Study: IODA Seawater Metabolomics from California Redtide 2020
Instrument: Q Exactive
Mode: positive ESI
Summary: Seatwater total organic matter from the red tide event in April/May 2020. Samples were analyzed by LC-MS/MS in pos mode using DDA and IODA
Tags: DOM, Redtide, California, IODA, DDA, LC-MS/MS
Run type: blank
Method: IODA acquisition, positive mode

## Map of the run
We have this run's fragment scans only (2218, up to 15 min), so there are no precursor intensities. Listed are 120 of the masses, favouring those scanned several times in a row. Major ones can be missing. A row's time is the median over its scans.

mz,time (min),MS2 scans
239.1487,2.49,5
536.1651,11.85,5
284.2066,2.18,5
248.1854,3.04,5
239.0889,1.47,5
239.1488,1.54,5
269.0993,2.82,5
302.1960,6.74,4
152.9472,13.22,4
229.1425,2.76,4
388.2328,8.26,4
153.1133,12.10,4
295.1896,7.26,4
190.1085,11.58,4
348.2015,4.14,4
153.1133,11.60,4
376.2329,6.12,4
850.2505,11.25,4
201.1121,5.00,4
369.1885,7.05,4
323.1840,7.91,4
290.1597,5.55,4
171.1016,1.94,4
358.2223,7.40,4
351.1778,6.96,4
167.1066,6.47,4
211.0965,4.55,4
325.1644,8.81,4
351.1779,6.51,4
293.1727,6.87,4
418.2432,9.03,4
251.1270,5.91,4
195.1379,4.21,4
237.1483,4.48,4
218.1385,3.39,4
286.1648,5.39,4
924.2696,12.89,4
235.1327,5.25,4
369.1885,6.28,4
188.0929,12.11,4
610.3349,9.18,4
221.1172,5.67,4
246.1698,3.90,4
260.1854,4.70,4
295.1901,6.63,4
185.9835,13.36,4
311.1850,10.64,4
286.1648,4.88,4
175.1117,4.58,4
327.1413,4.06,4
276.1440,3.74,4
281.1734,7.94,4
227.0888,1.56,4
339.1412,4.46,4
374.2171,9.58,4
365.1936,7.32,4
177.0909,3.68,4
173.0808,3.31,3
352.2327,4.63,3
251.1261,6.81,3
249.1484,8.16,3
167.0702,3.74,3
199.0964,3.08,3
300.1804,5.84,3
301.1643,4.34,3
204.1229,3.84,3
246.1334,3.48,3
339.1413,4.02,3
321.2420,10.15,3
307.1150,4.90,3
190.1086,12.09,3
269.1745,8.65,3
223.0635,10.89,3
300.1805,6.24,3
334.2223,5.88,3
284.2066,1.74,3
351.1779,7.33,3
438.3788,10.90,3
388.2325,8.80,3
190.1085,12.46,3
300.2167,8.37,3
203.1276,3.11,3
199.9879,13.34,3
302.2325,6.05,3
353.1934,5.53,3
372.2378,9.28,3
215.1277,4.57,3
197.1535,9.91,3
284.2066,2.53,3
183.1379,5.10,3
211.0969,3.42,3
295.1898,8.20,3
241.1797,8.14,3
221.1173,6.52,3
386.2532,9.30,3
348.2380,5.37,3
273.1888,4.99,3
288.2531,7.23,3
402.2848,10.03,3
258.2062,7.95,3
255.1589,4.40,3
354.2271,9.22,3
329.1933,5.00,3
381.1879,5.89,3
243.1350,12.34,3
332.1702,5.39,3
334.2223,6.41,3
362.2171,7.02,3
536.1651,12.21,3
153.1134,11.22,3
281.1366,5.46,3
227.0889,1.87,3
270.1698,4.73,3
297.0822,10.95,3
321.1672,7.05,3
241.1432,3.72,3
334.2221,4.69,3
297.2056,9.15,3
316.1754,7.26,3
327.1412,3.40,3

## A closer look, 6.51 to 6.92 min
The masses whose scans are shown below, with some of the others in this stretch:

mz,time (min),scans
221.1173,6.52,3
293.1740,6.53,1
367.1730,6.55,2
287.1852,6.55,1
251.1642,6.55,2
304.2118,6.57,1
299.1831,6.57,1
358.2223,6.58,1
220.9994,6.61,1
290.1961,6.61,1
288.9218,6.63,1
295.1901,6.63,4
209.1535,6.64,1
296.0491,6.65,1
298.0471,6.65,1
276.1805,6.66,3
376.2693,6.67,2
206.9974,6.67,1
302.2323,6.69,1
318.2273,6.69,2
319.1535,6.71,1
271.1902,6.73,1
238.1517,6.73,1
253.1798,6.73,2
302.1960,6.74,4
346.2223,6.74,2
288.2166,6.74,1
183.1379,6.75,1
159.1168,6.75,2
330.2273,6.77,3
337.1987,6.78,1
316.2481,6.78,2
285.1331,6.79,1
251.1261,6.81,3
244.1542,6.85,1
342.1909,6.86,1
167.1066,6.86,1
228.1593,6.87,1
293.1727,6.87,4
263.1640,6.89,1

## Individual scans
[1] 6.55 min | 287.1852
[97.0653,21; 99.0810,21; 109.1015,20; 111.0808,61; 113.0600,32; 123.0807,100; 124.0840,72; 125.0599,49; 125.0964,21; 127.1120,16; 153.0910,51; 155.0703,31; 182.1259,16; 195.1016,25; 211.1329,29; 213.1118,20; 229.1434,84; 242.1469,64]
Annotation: Likely formula C15H26O5 ([M+H]+, ion C15H27O5+). Estimated probability 0.86.
Assigned peaks: 97.0653 C6H9O+; 99.0810 C6H11O+; 109.1015 C8H13+; 111.0808 C7H11O+; 113.0600 C6H9O2+; 125.0599 C7H9O2+; 125.0964 C8H13O+; 127.1120 C8H15O+; 153.0910 C9H13O2+; 155.0703 C8H11O3+; 211.1329 C12H19O3+; 213.1118 C11H17O4+; 229.1434 C12H21O4+

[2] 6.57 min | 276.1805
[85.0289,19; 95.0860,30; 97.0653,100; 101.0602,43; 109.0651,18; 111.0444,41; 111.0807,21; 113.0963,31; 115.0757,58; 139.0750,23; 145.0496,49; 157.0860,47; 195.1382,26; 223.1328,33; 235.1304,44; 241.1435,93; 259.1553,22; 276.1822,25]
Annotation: Ion formula C13H26NO5+; adduct and structure open. Estimated probability 1.00.
Assigned peaks: 85.0289 C4H5O2+; 95.0860 C7H11+; 97.0653 C6H9O+; 101.0602 C5H9O2+; 109.0651 C7H9O+; 111.0444 C6H7O2+; 111.0807 C7H11O+; 113.0963 C7H13O+; 115.0757 C6H11O2+; 145.0496 C6H9O4+; 157.0860 C8H13O3+; 195.1382 C12H19O2+; 223.1328 C13H19O3+; 241.1435 C13H21O4+; 259.1553 C13H23O5+; 276.1822 C13H26NO5+ (precursor)

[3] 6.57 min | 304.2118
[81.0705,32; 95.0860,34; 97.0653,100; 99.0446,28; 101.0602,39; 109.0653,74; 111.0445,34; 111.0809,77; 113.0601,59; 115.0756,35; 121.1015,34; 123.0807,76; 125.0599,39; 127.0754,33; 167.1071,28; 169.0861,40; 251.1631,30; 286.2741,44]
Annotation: Tentative composition C15H30NO5+. This ion alone may not settle the call. Estimated probability 0.88.
Assigned peaks: 81.0705 C6H9+; 95.0860 C7H11+; 97.0653 C6H9O+; 99.0446 C5H7O2+; 101.0602 C5H9O2+; 109.0653 C7H9O+; 111.0445 C6H7O2+; 111.0809 C7H11O+; 113.0601 C6H9O2+; 115.0756 C6H11O2+; 125.0599 C7H9O2+; 127.0754 C7H11O2+; 167.1071 C10H15O2+

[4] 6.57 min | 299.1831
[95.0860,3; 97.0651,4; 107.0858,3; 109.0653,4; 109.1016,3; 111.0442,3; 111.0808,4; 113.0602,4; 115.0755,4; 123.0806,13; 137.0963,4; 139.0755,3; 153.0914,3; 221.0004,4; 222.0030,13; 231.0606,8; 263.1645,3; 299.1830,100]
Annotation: By mass alone: 115.0755 C6H11O2+, 109.1016 C8H13+, 107.0858 C8H11+, 97.0651 C6H9O+, 95.0860 C7H11+.

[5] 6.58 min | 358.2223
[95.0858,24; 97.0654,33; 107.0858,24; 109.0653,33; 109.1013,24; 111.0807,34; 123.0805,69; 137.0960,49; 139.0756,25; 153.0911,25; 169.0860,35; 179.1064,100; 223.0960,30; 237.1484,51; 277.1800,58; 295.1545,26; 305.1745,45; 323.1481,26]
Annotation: Likely formula C18H28O6 ([M+NH4]+, ion C18H32NO6+). Estimated probability 0.97.
Assigned peaks: 95.0858 C7H11+; 97.0654 C6H9O+; 107.0858 C8H11+; 109.0653 C7H9O+; 109.1013 C8H13+; 111.0807 C7H11O+; 153.0911 C9H13O2+; 169.0860 C9H13O3+; 179.1064 C11H15O2+; 237.1484 C14H21O3+; 277.1800 C17H25O3+; 295.1545 C16H23O5+; 305.1745 C18H25O4+

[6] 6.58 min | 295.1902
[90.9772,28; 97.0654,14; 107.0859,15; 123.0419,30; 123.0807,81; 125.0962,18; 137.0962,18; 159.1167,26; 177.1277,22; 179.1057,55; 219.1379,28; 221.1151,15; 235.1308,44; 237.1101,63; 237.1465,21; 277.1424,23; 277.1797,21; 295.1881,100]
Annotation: Tentative composition C17H27O4+. This scan alone may not settle the call. Estimated probability 0.80.
Assigned peaks: 97.0654 C6H9O+; 107.0859 C8H11+; 125.0962 C8H13O+; 159.1167 C12H15+; 177.1277 C12H17O+; 219.1379 C14H19O2+; 277.1797 C17H25O3+; 295.1881 C17H27O4+ (precursor)

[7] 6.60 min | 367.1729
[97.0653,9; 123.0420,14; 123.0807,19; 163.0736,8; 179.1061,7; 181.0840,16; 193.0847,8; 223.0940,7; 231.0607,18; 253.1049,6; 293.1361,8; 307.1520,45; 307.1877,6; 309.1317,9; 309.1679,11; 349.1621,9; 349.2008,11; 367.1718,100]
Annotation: Tentative composition C17H28NaO7+. Estimated probability 0.75.
Assigned peaks: 97.0653 C6H9O+; 123.0420 C5H8NaO2+; 163.0736 C8H12NaO2+; 181.0840 C8H14NaO3+; 193.0847 C9H14NaO3+; 223.0940 C10H16NaO4+; 253.1049 C11H18NaO5+; 293.1361 C14H22NaO5+; 307.1520 C15H24NaO5+; 309.1317 C14H22NaO6+; 309.1679 C15H26NaO5+; 349.1621 C17H26NaO6+; 367.1718 C17H28NaO7+ (precursor)

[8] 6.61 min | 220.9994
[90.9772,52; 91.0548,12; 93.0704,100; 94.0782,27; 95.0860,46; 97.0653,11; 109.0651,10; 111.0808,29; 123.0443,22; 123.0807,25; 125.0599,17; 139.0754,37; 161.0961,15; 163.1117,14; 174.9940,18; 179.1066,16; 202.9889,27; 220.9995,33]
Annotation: Tentative composition C8H14BrS+.

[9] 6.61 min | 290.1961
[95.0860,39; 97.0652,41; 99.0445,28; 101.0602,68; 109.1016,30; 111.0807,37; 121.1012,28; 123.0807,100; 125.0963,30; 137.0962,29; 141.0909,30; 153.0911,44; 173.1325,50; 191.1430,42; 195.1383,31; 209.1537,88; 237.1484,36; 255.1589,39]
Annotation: Likely formula C14H24O5 ([M+NH4]+, ion C14H28NO5+). Estimated probability 0.95.
Assigned peaks: 95.0860 C7H11+; 97.0652 C6H9O+; 99.0445 C5H7O2+; 101.0602 C5H9O2+; 109.1016 C8H13+; 111.0807 C7H11O+; 125.0963 C8H13O+; 141.0909 C8H13O2+; 153.0911 C9H13O2+; 173.1325 C13H17+; 191.1430 C13H19O+; 195.1383 C12H19O2+; 209.1537 C13H21O2+; 237.1484 C14H21O3+; 255.1589 C14H23O4+

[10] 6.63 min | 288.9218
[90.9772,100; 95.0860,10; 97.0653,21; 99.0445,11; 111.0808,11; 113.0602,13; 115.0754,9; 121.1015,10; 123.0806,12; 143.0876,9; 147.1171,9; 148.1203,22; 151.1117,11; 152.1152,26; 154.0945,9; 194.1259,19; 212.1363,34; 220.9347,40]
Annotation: Unassigned.

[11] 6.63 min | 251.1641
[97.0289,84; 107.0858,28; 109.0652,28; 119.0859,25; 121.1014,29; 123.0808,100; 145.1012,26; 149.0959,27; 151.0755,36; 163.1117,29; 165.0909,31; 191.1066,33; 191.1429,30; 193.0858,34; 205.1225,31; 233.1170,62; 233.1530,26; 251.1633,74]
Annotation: Likely formula C15H22O3 ([M+H]+, ion C15H23O3+). Estimated probability 0.93.
Chance of each structure for C15H22O3 [M+H]+: 2-cis,4-trans-xanthoxin, CC(C=CC12OC1(C)CC(O)CC2(C)C)=CC=O: 0.12; something else: 0.88
Assigned peaks: 97.0289 C5H5O2+; 107.0858 C8H11+; 109.0652 C7H9O+; 119.0859 C9H11+; 145.1012 C11H13+; 149.0959 C10H13O+; 151.0755 C9H11O2+; 163.1117 C11H15O+; 165.0909 C10H13O2+; 191.1066 C12H15O2+; 191.1429 C13H19O+; 193.0858 C11H13O3+; 205.1225 C13H17O2+; 251.1633 C15H23O3+ (precursor)

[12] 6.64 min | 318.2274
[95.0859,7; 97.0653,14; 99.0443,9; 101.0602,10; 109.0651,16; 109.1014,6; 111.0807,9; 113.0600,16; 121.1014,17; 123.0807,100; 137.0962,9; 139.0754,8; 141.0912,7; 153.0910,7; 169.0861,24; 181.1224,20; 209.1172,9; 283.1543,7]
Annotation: Likely formula C16H28O5 ([M+NH4]+, ion C16H32NO5+). Estimated probability 0.72.
Assigned peaks: 95.0859 C7H11+; 97.0653 C6H9O+; 99.0443 C5H7O2+; 101.0602 C5H9O2+; 109.0651 C7H9O+; 109.1014 C8H13+; 111.0807 C7H11O+; 113.0600 C6H9O2+; 141.0912 C8H13O2+; 153.0910 C9H13O2+; 169.0861 C9H13O3+

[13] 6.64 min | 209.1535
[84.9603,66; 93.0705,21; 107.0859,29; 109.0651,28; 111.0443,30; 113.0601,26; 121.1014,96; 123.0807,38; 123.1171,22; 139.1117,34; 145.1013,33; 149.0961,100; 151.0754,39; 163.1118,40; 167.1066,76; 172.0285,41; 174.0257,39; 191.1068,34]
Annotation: Ion formula C13H21O2+; adduct and structure open. Estimated probability 1.00.
Assigned peaks: 93.0705 C7H9+; 107.0859 C8H11+; 109.0651 C7H9O+; 111.0443 C6H7O2+; 113.0601 C6H9O2+; 123.1171 C9H15+; 139.1117 C9H15O+; 145.1013 C11H13+; 149.0961 C10H13O+; 151.0754 C9H11O2+; 163.1118 C11H15O+; 167.1066 C10H15O2+

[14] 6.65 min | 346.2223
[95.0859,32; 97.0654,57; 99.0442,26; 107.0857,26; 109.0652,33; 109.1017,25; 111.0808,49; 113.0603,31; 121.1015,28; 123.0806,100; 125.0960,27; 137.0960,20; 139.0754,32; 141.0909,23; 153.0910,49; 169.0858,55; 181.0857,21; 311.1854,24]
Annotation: Likely formula C17H28O6 ([M+NH4]+, ion C17H32NO6+). Estimated probability 0.84.
Assigned peaks: 95.0859 C7H11+; 97.0654 C6H9O+; 99.0442 C5H7O2+; 107.0857 C8H11+; 109.0652 C7H9O+; 109.1017 C8H13+; 111.0808 C7H11O+; 113.0603 C6H9O2+; 125.0960 C8H13O+; 141.0909 C8H13O2+; 153.0910 C9H13O2+; 169.0858 C9H13O3+; 181.0857 C10H13O3+; 311.1854 C17H27O5+

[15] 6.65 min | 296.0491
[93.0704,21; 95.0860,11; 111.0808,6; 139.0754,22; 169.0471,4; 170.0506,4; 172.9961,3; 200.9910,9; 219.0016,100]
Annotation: Likely formula C10H15BrO4 ([M+NH4]+, ion C10H19BrNO4+). Estimated probability 0.99.
Assigned peaks: 93.0704 C7H9+; 95.0860 C7H11+; 111.0808 C7H11O+; 200.9910 C8H10BrO+; 219.0016 C8H12BrO2+

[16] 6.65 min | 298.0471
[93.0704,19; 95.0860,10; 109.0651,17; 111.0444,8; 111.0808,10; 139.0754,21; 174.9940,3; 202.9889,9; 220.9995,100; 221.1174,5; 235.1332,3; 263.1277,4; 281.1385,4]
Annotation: By mass alone: 111.0808 C7H11O+, 111.0444 C6H7O2+, 109.0651 C7H9O+, 95.0860 C7H11+, 93.0704 C7H9+.

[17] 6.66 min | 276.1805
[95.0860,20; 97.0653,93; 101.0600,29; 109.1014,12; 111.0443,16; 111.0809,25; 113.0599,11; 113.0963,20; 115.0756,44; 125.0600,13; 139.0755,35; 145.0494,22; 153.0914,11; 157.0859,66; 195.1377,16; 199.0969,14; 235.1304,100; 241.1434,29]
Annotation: Likely formula C13H22O5 ([M+NH4]+, ion C13H26NO5+). Estimated probability 0.96.
Assigned peaks: 95.0860 C7H11+; 97.0653 C6H9O+; 101.0600 C5H9O2+; 109.1014 C8H13+; 111.0443 C6H7O2+; 111.0809 C7H11O+; 113.0599 C6H9O2+; 113.0963 C7H13O+; 115.0756 C6H11O2+; 125.0600 C7H9O2+; 145.0494 C6H9O4+; 157.0859 C8H13O3+; 195.1377 C12H19O2+; 199.0969 C10H15O4+; 241.1434 C13H21O4+

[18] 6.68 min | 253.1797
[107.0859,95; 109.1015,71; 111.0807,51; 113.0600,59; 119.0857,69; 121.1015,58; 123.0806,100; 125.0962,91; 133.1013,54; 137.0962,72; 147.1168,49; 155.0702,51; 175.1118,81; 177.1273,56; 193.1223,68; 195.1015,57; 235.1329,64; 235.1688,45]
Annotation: Ion formula C15H25O3+; adduct and structure open. Estimated probability 1.00.
Assigned peaks: 107.0859 C8H11+; 109.1015 C8H13+; 111.0807 C7H11O+; 113.0600 C6H9O2+; 119.0857 C9H11+; 125.0962 C8H13O+; 133.1013 C10H13+; 147.1168 C11H15+; 155.0702 C8H11O3+; 175.1118 C12H15O+; 177.1273 C12H17O+; 193.1223 C12H17O2+; 195.1015 C11H15O3+

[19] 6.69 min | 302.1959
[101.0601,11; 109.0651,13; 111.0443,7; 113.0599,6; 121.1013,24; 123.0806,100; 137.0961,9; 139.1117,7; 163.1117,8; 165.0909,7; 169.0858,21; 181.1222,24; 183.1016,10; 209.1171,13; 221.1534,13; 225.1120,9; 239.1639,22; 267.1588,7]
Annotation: Likely formula C15H24O5 ([M+NH4]+, ion C15H28NO5+). Estimated probability 0.99.
Assigned peaks: 101.0601 C5H9O2+; 109.0651 C7H9O+; 111.0443 C6H7O2+; 113.0599 C6H9O2+; 139.1117 C9H15O+; 163.1117 C11H15O+; 165.0909 C10H13O2+; 169.0858 C9H13O3+; 181.1222 C11H17O2+; 183.1016 C10H15O3+; 209.1171 C12H17O3+; 221.1534 C14H21O2+; 225.1120 C12H17O4+; 239.1639 C14H23O3+; 267.1588 C15H23O4+

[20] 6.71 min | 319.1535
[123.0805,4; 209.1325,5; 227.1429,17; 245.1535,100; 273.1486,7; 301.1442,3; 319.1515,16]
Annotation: Likely formula C18H22O5 ([M+H]+, ion C18H23O5+). Estimated probability 0.74.
Assigned peaks: 209.1325 C16H17+; 227.1429 C16H19O+; 245.1535 C16H21O2+; 273.1486 C17H21O3+; 319.1515 C18H23O5+ (precursor)

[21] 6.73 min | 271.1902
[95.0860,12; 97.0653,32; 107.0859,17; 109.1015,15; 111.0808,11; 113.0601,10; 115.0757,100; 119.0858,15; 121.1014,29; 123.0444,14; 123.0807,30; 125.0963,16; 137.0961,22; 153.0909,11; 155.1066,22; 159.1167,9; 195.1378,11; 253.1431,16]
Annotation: Likely formula C15H26O4 ([M+H]+, ion C15H27O4+). Estimated probability 0.86.
Assigned peaks: 95.0860 C7H11+; 97.0653 C6H9O+; 107.0859 C8H11+; 109.1015 C8H13+; 111.0808 C7H11O+; 113.0601 C6H9O2+; 115.0757 C6H11O2+; 119.0858 C9H11+; 123.0444 C7H7O2+; 125.0963 C8H13O+; 153.0909 C9H13O2+; 155.1066 C9H15O2+; 159.1167 C12H15+; 195.1378 C12H19O2+

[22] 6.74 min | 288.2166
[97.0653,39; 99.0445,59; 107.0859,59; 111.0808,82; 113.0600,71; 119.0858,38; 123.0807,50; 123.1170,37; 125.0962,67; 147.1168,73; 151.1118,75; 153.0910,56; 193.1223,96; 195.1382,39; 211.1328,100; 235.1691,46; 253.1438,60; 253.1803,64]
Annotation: Appears at about the same time as scan 21, and the two masses fit one molecule, C15H26O4, as [M+H]+ there and [M+NH4]+ here. So this ion is probably C15H30NO4+.
Assigned peaks: 97.0653 C6H9O+; 99.0445 C5H7O2+; 107.0859 C8H11+; 111.0808 C7H11O+; 113.0600 C6H9O2+; 119.0858 C9H11+; 123.1170 C9H15+; 125.0962 C8H13O+; 147.1168 C11H15+; 151.1118 C10H15O+; 153.0910 C9H13O2+; 193.1223 C12H17O2+; 195.1382 C12H19O2+; 211.1328 C12H19O3+; 235.1691 C15H23O2+; 253.1803 C15H25O3+

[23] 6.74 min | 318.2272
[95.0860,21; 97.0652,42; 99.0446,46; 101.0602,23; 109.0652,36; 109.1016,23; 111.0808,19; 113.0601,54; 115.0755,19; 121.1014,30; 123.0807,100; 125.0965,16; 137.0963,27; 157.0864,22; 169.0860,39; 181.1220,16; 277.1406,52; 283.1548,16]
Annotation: Tentative composition C16H32NO5+. Estimated probability 0.55.
Assigned peaks: 95.0860 C7H11+; 97.0652 C6H9O+; 99.0446 C5H7O2+; 101.0602 C5H9O2+; 109.0652 C7H9O+; 109.1016 C8H13+; 111.0808 C7H11O+; 113.0601 C6H9O2+; 115.0755 C6H11O2+; 125.0965 C8H13O+; 157.0864 C8H13O3+; 169.0860 C9H13O3+

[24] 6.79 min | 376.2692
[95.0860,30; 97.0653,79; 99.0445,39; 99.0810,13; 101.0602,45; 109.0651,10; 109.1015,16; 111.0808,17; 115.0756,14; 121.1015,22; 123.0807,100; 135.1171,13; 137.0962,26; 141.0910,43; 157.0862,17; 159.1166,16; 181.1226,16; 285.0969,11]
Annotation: Likely formula C19H34O6 ([M+NH4]+, ion C19H38NO6+). Estimated probability 0.97.
Assigned peaks: 95.0860 C7H11+; 97.0653 C6H9O+; 99.0445 C5H7O2+; 99.0810 C6H11O+; 101.0602 C5H9O2+; 109.0651 C7H9O+; 109.1015 C8H13+; 111.0808 C7H11O+; 115.0756 C6H11O2+; 135.1171 C10H15+; 141.0910 C8H13O2+; 157.0862 C8H13O3+; 159.1166 C12H15+; 181.1226 C11H17O2+

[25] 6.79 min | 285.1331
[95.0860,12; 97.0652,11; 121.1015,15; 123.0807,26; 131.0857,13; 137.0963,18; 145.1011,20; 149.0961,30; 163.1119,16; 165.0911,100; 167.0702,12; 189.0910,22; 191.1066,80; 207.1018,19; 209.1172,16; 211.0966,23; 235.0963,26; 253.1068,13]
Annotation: Likely formula C14H20O6 ([M+H]+, ion C14H21O6+). Estimated probability 0.90.
Assigned peaks: 95.0860 C7H11+; 97.0652 C6H9O+; 131.0857 C10H11+; 145.1011 C11H13+; 149.0961 C10H13O+; 163.1119 C11H15O+; 165.0911 C10H13O2+; 167.0702 C9H11O3+; 189.0910 C12H13O2+; 191.1066 C12H15O2+; 207.1018 C12H15O3+; 209.1172 C12H17O3+; 211.0966 C11H15O4+; 235.0963 C13H15O4+; 253.1068 C13H17O5+

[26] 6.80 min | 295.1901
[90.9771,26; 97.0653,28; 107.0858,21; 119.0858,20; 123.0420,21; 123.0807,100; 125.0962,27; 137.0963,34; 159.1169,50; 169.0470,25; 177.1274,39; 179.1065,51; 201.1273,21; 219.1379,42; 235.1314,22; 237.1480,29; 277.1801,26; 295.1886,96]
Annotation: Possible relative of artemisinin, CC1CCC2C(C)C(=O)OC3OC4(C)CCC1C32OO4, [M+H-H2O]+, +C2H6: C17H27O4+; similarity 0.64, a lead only. Ranked ion formulas (unconfirmed): C17H27O4+, score 0.88. The first would be C17H26O4 as [M+H]+. If C17H27O4+: fragments: 277.1801 C17H25O3+, 219.1379 C14H19O2+, 201.1273 C14H17O+, 179.1065 C11H15O2+, 177.1274 C12H17O+, 159.1169 C12H15+, 125.0962 C8H13O+, 119.0858 C9H11+, 107.0858 C8H11+, 97.0653 C6H9O+. Neutral losses: H2O to 277.1801.

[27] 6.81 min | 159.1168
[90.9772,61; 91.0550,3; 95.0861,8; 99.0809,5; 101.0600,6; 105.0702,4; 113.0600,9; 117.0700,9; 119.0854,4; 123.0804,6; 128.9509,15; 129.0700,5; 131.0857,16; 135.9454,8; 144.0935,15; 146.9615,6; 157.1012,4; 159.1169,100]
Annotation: Tentative composition C12H15+.

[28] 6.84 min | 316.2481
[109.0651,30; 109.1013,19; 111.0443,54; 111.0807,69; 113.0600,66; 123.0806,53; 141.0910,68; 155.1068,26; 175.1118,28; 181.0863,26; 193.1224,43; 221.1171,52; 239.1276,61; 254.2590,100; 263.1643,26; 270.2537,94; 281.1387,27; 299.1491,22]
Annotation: Tentative composition C17H34NO4+. This scan alone may not settle the call. Estimated probability 0.82.
Assigned peaks: 109.0651 C7H9O+; 109.1013 C8H13+; 111.0443 C6H7O2+; 111.0807 C7H11O+; 113.0600 C6H9O2+; 141.0910 C8H13O2+; 155.1068 C9H15O2+

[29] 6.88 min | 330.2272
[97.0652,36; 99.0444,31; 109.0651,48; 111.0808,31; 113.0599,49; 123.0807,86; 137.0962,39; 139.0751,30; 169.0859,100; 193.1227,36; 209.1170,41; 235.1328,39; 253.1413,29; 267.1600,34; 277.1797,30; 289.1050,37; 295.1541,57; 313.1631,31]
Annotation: Likely formula C17H28O5 ([M+NH4]+, ion C17H32NO5+). Estimated probability 0.96.
Assigned peaks: 97.0652 C6H9O+; 99.0444 C5H7O2+; 109.0651 C7H9O+; 111.0808 C7H11O+; 113.0599 C6H9O2+; 169.0859 C9H13O3+; 235.1328 C14H19O3+; 267.1600 C15H23O4+; 277.1797 C17H25O3+

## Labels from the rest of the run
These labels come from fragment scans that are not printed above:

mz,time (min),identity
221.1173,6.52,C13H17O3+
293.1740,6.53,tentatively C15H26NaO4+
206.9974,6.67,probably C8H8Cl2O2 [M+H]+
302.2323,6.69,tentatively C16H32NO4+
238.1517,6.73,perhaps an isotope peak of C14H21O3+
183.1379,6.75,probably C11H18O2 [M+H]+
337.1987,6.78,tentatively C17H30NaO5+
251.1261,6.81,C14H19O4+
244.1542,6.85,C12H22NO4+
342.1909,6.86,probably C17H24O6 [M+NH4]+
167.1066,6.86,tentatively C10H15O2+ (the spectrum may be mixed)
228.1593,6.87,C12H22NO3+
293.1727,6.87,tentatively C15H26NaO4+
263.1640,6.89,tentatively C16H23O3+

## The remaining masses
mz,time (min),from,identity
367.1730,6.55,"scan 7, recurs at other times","tentatively C17H28NaO7+ (perhaps background, or a peak's tail)"
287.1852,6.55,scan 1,probably C15H26O5 [M+H]+
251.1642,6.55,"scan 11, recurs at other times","probably C15H22O3 [M+H]+ (perhaps background, or a peak's tail)"
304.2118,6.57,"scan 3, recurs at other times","tentatively C15H30NO5+ (perhaps background, or a peak's tail)"
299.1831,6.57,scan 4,unassigned
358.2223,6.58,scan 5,probably C18H28O6 [M+NH4]+
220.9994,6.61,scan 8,tentatively C8H14BrS+
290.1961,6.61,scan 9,probably C14H24O5 [M+NH4]+
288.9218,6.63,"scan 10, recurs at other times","unassigned (perhaps background, or a peak's tail)"
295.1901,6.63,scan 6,tentatively C17H27O4+
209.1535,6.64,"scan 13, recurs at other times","C13H21O2+ (perhaps background, or a peak's tail)"
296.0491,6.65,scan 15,probably C10H15BrO4 [M+NH4]+
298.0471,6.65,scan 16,unassigned
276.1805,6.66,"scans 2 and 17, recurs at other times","probably C13H22O5 [M+NH4]+ (perhaps background, or a peak's tail)"
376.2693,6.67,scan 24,probably C19H34O6 [M+NH4]+
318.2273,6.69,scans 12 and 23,probably C16H28O5 [M+NH4]+
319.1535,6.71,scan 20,probably C18H22O5 [M+H]+
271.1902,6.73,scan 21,probably C15H26O4 [M+H]+
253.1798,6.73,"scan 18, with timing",probably [M+H-H2O]+ of the molecule that gives 271.1902 (C15H26O4)
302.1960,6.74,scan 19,probably C15H24O5 [M+NH4]+
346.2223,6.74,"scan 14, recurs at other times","probably C17H28O6 [M+NH4]+ (perhaps background, or a peak's tail)"
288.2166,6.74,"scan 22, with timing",probably [M+NH4]+ of the molecule that gives 271.1902 (C15H26O4)
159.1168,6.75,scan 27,tentatively C12H15+
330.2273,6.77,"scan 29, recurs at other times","probably C17H28O5 [M+NH4]+ (perhaps background, or a peak's tail)"
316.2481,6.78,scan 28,tentatively C17H34NO4+
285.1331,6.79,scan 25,probably C14H20O6 [M+H]+

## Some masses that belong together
- At 6.73 min, 3 masses probably come from one molecule, C15H26O4: 271.1902 [M+H]+, 288.2166 [M+NH4]+ and 253.1798 [M+H-H2O]+.